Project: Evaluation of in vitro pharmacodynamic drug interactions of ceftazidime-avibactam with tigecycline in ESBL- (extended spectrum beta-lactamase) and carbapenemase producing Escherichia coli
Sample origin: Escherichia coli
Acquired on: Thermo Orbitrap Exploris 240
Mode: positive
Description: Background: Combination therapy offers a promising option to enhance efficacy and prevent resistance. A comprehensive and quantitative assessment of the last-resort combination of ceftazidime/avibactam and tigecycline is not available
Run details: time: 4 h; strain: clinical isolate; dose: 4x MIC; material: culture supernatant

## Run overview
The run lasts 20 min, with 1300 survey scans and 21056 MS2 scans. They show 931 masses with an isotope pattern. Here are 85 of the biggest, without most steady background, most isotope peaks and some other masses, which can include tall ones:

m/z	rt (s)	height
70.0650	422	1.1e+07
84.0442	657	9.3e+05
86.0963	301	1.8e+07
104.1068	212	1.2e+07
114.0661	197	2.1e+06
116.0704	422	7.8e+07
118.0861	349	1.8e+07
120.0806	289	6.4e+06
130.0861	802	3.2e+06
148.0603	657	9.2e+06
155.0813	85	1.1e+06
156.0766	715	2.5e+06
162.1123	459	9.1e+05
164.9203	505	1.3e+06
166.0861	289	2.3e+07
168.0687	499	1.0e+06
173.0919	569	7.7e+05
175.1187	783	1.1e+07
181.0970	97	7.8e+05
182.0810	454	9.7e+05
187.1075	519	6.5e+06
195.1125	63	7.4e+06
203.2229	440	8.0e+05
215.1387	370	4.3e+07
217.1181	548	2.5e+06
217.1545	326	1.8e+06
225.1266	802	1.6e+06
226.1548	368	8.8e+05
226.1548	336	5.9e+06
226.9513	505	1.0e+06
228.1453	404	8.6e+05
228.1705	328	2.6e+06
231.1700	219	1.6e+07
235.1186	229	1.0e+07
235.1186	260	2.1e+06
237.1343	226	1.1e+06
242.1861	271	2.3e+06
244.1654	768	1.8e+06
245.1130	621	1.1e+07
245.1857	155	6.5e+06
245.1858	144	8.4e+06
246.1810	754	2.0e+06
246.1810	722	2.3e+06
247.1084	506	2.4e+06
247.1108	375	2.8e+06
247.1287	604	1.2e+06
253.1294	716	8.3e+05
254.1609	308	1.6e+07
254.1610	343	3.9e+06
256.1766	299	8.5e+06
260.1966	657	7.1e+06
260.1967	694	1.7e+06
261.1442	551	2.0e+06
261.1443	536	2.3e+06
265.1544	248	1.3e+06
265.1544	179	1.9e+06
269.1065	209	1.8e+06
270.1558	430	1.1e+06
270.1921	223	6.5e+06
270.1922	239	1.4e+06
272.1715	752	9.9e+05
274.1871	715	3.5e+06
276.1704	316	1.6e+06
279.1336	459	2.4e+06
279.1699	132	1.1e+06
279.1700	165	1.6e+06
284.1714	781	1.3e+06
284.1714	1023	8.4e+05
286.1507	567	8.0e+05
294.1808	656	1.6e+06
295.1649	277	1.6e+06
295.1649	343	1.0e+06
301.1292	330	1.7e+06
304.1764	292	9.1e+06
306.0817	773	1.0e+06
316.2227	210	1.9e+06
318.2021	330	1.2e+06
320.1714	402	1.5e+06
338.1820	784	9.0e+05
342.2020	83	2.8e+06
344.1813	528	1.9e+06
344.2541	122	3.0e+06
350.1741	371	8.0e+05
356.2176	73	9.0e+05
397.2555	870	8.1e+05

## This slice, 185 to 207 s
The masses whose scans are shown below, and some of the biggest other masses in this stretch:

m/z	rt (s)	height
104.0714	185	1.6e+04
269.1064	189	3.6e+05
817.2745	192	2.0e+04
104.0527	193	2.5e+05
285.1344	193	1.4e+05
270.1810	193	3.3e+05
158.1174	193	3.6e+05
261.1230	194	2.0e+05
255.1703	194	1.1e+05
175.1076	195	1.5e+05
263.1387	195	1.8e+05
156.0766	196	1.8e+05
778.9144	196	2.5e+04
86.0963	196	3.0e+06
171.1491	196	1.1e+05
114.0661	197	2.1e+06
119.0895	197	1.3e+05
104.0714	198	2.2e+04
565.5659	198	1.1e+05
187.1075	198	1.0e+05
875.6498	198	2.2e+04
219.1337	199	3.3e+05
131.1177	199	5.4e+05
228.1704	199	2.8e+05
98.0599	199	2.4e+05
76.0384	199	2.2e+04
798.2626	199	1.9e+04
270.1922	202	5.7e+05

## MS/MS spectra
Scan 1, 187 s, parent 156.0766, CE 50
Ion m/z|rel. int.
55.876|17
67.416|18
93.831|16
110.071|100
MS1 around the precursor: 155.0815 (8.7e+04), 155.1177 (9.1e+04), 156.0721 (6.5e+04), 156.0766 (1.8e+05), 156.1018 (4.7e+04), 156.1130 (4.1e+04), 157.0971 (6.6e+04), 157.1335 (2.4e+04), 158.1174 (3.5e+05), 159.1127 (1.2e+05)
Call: Ion formula C6H10N3O2+; adduct and structure open. A better scan would help confirm this. (p = 0.98).
Chance of each structure for C6H9N3O2 [M+H]+: histidine, NC(Cc1c[nH]cn1)C(=O)O 0.14; other 0.86
Peak formulas, by exact mass: 110.071 C5H8N3+

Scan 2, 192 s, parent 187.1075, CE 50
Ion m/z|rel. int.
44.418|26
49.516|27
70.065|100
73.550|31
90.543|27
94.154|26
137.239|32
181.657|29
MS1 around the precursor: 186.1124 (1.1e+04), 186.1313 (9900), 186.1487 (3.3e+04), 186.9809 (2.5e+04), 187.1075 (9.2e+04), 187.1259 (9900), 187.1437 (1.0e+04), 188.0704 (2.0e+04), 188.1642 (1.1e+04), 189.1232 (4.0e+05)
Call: Ion formula C8H15N2O3+; adduct and structure open. A better scan would help confirm this. Much of the strong signal is not assigned to this ion.

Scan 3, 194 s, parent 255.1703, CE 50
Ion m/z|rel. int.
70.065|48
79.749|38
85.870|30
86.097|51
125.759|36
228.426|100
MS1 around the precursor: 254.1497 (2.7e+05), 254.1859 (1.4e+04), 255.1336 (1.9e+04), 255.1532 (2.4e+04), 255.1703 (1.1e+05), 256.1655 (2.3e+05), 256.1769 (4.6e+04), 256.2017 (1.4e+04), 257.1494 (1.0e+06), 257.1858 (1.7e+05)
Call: Tentative composition C13H23N2O3+. A better scan would help confirm this. Much of the strong signal is not assigned to this ion.

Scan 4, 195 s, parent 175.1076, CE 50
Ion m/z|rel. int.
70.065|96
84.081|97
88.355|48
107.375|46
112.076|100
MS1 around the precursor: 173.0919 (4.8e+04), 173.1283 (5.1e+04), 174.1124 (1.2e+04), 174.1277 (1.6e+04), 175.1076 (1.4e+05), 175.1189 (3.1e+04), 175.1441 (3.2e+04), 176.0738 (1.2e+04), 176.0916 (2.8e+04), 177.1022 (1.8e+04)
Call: Ion formula C7H15N2O3+; adduct and structure open. (p = 0.99).
Chance of each structure for C7H14N2O3 [M+H]+: N-epsilon-Formyl-L-lysine, NC(CCCCNC=O)C(=O)O 0.14; other 0.86
Peak formulas, by exact mass: 112.076 C6H10NO+; 84.081 C5H10N+; 70.065 C4H8N+

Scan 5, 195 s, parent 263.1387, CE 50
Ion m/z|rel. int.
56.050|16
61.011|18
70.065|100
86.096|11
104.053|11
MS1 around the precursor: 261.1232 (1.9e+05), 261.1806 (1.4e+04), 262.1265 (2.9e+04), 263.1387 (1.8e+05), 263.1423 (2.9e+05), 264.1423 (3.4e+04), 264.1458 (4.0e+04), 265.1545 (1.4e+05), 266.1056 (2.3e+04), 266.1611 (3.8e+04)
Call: [M+H]+ of C14H18N2O3; a weak lead is Prolylyphenylalanine, O=C(O)C(Cc1ccccc1)NC(=O)C1CCCN1 or something close to it. (p = 0.63) Class: Carboxylic acids and derivatives. A better scan would help confirm this. The spectrum may be mixed.
Peak formulas, by exact mass: 86.096 C5H12N+; 70.065 C4H8N+; 56.050 C3H6N+

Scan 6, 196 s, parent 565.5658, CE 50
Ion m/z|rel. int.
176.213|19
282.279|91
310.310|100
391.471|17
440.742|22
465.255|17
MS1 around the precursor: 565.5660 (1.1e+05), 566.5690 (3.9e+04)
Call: Tentative composition C36H73N2O2+. (p = 0.73).
Chance of each structure for C36H72N2O2 [M+H]+: N-[2-(hexadecanoylamino)ethyl]octadecanamide, CCCCCCCCCCCCCCCCCC(=O)NCCNC(=O)CCCCCCCCCCCCCCC 0.16; N-[4-(hexadecanoylamino)butyl]hexadecanamide, CCCCCCCCCCCCCCCC(=O)NCCCCNC(=O)CCCCCCCCCCCCCCC 0.04; other 0.80
Peak formulas, by exact mass: 310.310 C20H40NO+; 282.279 C18H36NO+

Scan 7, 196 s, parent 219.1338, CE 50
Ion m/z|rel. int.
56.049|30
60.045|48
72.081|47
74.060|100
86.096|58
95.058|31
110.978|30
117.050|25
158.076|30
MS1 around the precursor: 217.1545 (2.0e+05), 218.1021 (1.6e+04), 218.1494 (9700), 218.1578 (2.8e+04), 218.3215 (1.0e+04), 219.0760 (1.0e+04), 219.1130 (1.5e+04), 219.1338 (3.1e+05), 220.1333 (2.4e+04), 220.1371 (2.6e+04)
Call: Ion C9H19N2O4+, likely [M+H]+ of C9H18N2O4; structure open. (p = 0.94).
Peak formulas, by exact mass: 86.096 C5H12N+; 74.060 C3H8NO+; 72.081 C4H10N+; 60.045 C2H6NO+; 56.049 C3H6N+

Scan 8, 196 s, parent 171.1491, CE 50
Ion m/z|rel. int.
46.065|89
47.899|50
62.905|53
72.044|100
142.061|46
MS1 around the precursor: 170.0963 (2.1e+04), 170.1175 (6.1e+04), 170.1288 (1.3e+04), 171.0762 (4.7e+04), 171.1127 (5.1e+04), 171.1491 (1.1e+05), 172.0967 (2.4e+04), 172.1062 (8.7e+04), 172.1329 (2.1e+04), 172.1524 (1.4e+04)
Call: Tentative composition C9H19N2O+. (p = 0.86).
Peak formulas, by exact mass: 72.044 C3H6NO+; 46.065 C2H8N+

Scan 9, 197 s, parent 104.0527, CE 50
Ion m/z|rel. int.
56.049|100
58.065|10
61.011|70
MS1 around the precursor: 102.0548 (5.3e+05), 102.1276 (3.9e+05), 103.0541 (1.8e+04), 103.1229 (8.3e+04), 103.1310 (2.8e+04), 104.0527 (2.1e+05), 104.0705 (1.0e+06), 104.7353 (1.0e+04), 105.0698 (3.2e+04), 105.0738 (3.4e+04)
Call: Ion C4H10NS+, likely [M+H]+ of C4H9NS; structure open. (p = 0.94).
Chance of each structure for C4H9NS [M+H]+: CSCCC=N (in silico) 0.17; 1-(methylsulfanylmethyl)aziridine, CSCN1CC1 0.10; N-(methylsulfanylmethyl)ethenamine, C=CNCSC 0.05; other 0.68
Peak formulas, by exact mass: 61.011 C2H5S+; 58.065 C3H8N+; 56.049 C3H6N+

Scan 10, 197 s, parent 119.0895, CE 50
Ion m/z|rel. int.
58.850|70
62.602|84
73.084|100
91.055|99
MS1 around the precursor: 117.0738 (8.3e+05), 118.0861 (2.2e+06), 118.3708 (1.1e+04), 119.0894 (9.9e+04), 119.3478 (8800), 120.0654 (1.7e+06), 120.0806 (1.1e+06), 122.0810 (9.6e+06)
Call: Tentative composition C5H12NO2+. What was isolated is the M+1 isotope of that ion.

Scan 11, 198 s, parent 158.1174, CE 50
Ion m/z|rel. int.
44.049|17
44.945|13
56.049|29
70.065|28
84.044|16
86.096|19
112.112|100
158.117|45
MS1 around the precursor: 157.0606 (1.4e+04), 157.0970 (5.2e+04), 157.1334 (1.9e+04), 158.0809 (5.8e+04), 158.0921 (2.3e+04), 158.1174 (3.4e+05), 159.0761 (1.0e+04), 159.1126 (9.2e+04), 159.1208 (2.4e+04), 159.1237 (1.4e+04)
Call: Ion C8H16NO2+, likely [M+H]+ of C8H15NO2; structure open. (p = 0.84). Class: Carboxylic acids and derivatives.
Chance of each structure for C8H15NO2 [M+H]+: 2-(ethenylamino)-4-methylpentanoic acid, C=CNC(CC(C)C)C(=O)O 0.15; 2-methyl-4-(2-methylpropyl)-1,3-oxazolidin-5-one, CC(C)CC1NC(C)OC1=O 0.09; 2-(pentylideneamino)propanoic acid, CCCCC=NC(C)C(=O)O 0.06; C=CNC(C(=O)O)C(C)CC (in silico) 0.05; other 0.65
Peak formulas, by exact mass: 158.117 C8H16NO2+ precursor; 112.112 C7H14N+; 86.096 C5H12N+; 84.044 C4H6NO+; 70.065 C4H8N+; 56.049 C3H6N+; 44.049 C2H6N+

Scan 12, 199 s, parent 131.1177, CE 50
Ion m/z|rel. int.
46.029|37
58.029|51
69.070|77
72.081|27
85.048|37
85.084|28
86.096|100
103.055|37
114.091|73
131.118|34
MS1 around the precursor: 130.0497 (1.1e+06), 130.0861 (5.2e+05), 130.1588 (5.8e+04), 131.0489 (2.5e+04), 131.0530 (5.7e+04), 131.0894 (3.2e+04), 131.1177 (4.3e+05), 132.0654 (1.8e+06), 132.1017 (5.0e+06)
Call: Ion C6H15N2O+, likely [M+H]+ of C6H14N2O; structure open. (p = 0.97). Class: Carboxylic acids and derivatives.
Chance of each structure for C6H14N2O [M+H]+: N-(5-aminopentyl)formamide, NCCCCCNC=O 0.45; other 0.55
Peak formulas, by exact mass: 131.118 C6H15N2O+ precursor; 114.091 C6H12NO+; 86.096 C5H12N+; 72.081 C4H10N+; 69.070 C5H9+; 58.029 C2H4NO+; 46.029 CH4NO+

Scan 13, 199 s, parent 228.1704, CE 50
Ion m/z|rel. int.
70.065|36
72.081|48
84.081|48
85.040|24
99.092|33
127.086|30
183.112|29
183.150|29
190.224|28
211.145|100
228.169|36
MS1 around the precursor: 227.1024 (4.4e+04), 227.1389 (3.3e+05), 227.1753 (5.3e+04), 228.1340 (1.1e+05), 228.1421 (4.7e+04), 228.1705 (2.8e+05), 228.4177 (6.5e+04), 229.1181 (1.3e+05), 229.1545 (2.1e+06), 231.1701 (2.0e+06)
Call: Ion formula C11H22N3O2+; adduct and structure open. (p = 0.97).
Peak formulas, by exact mass: 228.169 C11H22N3O2+ precursor; 211.145 C11H19N2O2+; 183.150 C10H19N2O+; 183.112 C9H15N2O2+; 127.086 C6H11N2O+; 99.092 C5H11N2+; 85.040 C3H5N2O+; 84.081 C5H10N+; 72.081 C4H10N+; 70.065 C4H8N+

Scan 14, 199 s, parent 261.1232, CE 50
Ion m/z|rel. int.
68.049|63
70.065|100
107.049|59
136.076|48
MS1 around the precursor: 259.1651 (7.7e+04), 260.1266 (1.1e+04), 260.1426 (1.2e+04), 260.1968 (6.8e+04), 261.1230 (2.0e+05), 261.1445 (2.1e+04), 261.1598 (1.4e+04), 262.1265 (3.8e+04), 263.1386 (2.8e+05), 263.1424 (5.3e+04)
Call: [M+H]+ of C14H16N2O3: cyclo(tyrosyl-prolyl), O=C1NC(Cc2ccc(O)cc2)C(=O)N2CCCC12, or an isomer much like it. (p = 0.93).
Chance of each structure for C14H16N2O3 [M+H]+: cyclo(tyrosyl-prolyl), O=C1NC(Cc2ccc(O)cc2)C(=O)N2CCCC12 0.38; O=C1NC2CCCN(C2=O)C1Cc1ccc(O)cc1 0.04; other 0.58
Peak formulas, by exact mass: 136.076 C8H10NO+; 107.049 C7H7O+; 70.065 C4H8N+; 68.049 C4H6N+

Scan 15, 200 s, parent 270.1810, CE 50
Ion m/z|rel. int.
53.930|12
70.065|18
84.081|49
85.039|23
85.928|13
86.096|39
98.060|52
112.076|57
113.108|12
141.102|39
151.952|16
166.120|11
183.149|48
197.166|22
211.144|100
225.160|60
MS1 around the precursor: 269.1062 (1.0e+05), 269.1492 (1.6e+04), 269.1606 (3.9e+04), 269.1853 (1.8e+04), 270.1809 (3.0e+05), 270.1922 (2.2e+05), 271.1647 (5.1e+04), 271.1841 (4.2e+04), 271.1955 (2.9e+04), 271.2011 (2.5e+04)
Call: Ion C13H24N3O3+, likely [M+H]+ of C13H23N3O3; structure open. (p = 0.76). Class: Carboxylic acids and derivatives.
Peak formulas, by exact mass: 225.160 C12H21N2O2+; 211.144 C11H19N2O2+; 197.166 C11H21N2O+; 183.149 C10H19N2O+; 141.102 C7H13N2O+; 113.108 C6H13N2+; 112.076 C6H10NO+; 98.060 C5H8NO+; 86.096 C5H12N+; 85.039 C3H5N2O+; 84.081 C5H10N+; 70.065 C4H8N+

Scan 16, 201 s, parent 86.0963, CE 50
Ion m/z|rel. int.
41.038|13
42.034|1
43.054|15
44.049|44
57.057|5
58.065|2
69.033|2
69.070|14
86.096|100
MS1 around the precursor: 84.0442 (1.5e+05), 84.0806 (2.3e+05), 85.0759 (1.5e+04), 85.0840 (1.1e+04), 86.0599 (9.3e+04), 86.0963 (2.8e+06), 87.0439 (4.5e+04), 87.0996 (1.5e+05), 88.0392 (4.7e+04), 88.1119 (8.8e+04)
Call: Ion formula C5H12N+; adduct and structure open. Possibly formed in the source. (p = 1.00).
Peak formulas, by exact mass: 86.096 C5H12N+ precursor; 69.070 C5H9+; 58.065 C3H8N+; 44.049 C2H6N+; 43.054 C3H7+; 41.038 C3H5+

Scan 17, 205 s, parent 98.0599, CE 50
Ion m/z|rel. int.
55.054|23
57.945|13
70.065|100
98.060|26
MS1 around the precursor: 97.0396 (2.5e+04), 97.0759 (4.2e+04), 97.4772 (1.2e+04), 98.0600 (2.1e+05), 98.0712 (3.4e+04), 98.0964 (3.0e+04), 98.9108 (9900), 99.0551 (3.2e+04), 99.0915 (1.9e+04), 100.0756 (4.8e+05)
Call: Ion C5H8NO+, likely [M+H]+ of C5H7NO; structure open. (p = 0.73).
Peak formulas, by exact mass: 98.060 C5H8NO+ precursor; 70.065 C4H8N+; 55.054 C4H7+

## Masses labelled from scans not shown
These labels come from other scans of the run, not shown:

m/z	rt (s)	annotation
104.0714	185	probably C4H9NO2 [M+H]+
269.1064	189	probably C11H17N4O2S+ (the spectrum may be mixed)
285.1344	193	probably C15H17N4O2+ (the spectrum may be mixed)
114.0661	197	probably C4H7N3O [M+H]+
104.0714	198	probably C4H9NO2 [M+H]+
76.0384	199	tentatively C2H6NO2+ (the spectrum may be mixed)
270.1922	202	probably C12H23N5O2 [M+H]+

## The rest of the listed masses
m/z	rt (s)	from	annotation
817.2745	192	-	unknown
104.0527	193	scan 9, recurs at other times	probably C4H9NS [M+H]+ (perhaps background, or a peak's tail)
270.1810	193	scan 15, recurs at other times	probably C13H23N3O3 [M+H]+ (perhaps background, or a peak's tail)
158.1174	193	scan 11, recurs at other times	probably C8H15NO2 [M+H]+ (perhaps background, or a peak's tail)
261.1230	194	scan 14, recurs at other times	cyclo(tyrosyl-prolyl) or an isomer, C14H16N2O3 [M+H]+ (perhaps background, or a peak's tail)
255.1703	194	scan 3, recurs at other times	tentatively C13H23N2O3+ (the spectrum may be mixed) (perhaps background, or a peak's tail)
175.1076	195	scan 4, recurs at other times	C7H15N2O3+ (perhaps background, or a peak's tail)
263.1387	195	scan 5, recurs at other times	tentatively Prolylyphenylalanine or an isomer, C14H18N2O3 [M+H]+ (the spectrum may be mixed) (perhaps background, or a peak's tail)
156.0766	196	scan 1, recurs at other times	probably C6H10N3O2+ (perhaps background, or a peak's tail)
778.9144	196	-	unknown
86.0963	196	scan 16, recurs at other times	C5H12N+ (perhaps background, or a peak's tail)
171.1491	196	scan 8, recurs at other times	tentatively C9H19N2O+ (perhaps background, or a peak's tail)
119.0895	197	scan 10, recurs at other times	perhaps an isotope peak of C5H12NO2+ (perhaps background, or a peak's tail)
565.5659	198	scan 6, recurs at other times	tentatively C36H73N2O2+ (perhaps background, or a peak's tail)
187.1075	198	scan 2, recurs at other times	probably C8H15N2O3+ (the spectrum may be mixed) (perhaps background, or a peak's tail)
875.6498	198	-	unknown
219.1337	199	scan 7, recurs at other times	probably C9H18N2O4 [M+H]+ (perhaps background, or a peak's tail)
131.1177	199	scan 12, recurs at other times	probably C6H14N2O [M+H]+ (perhaps background, or a peak's tail)
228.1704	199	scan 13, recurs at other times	C11H22N3O2+ (perhaps background, or a peak's tail)
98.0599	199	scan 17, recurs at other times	probably C5H7NO [M+H]+ (perhaps background, or a peak's tail)
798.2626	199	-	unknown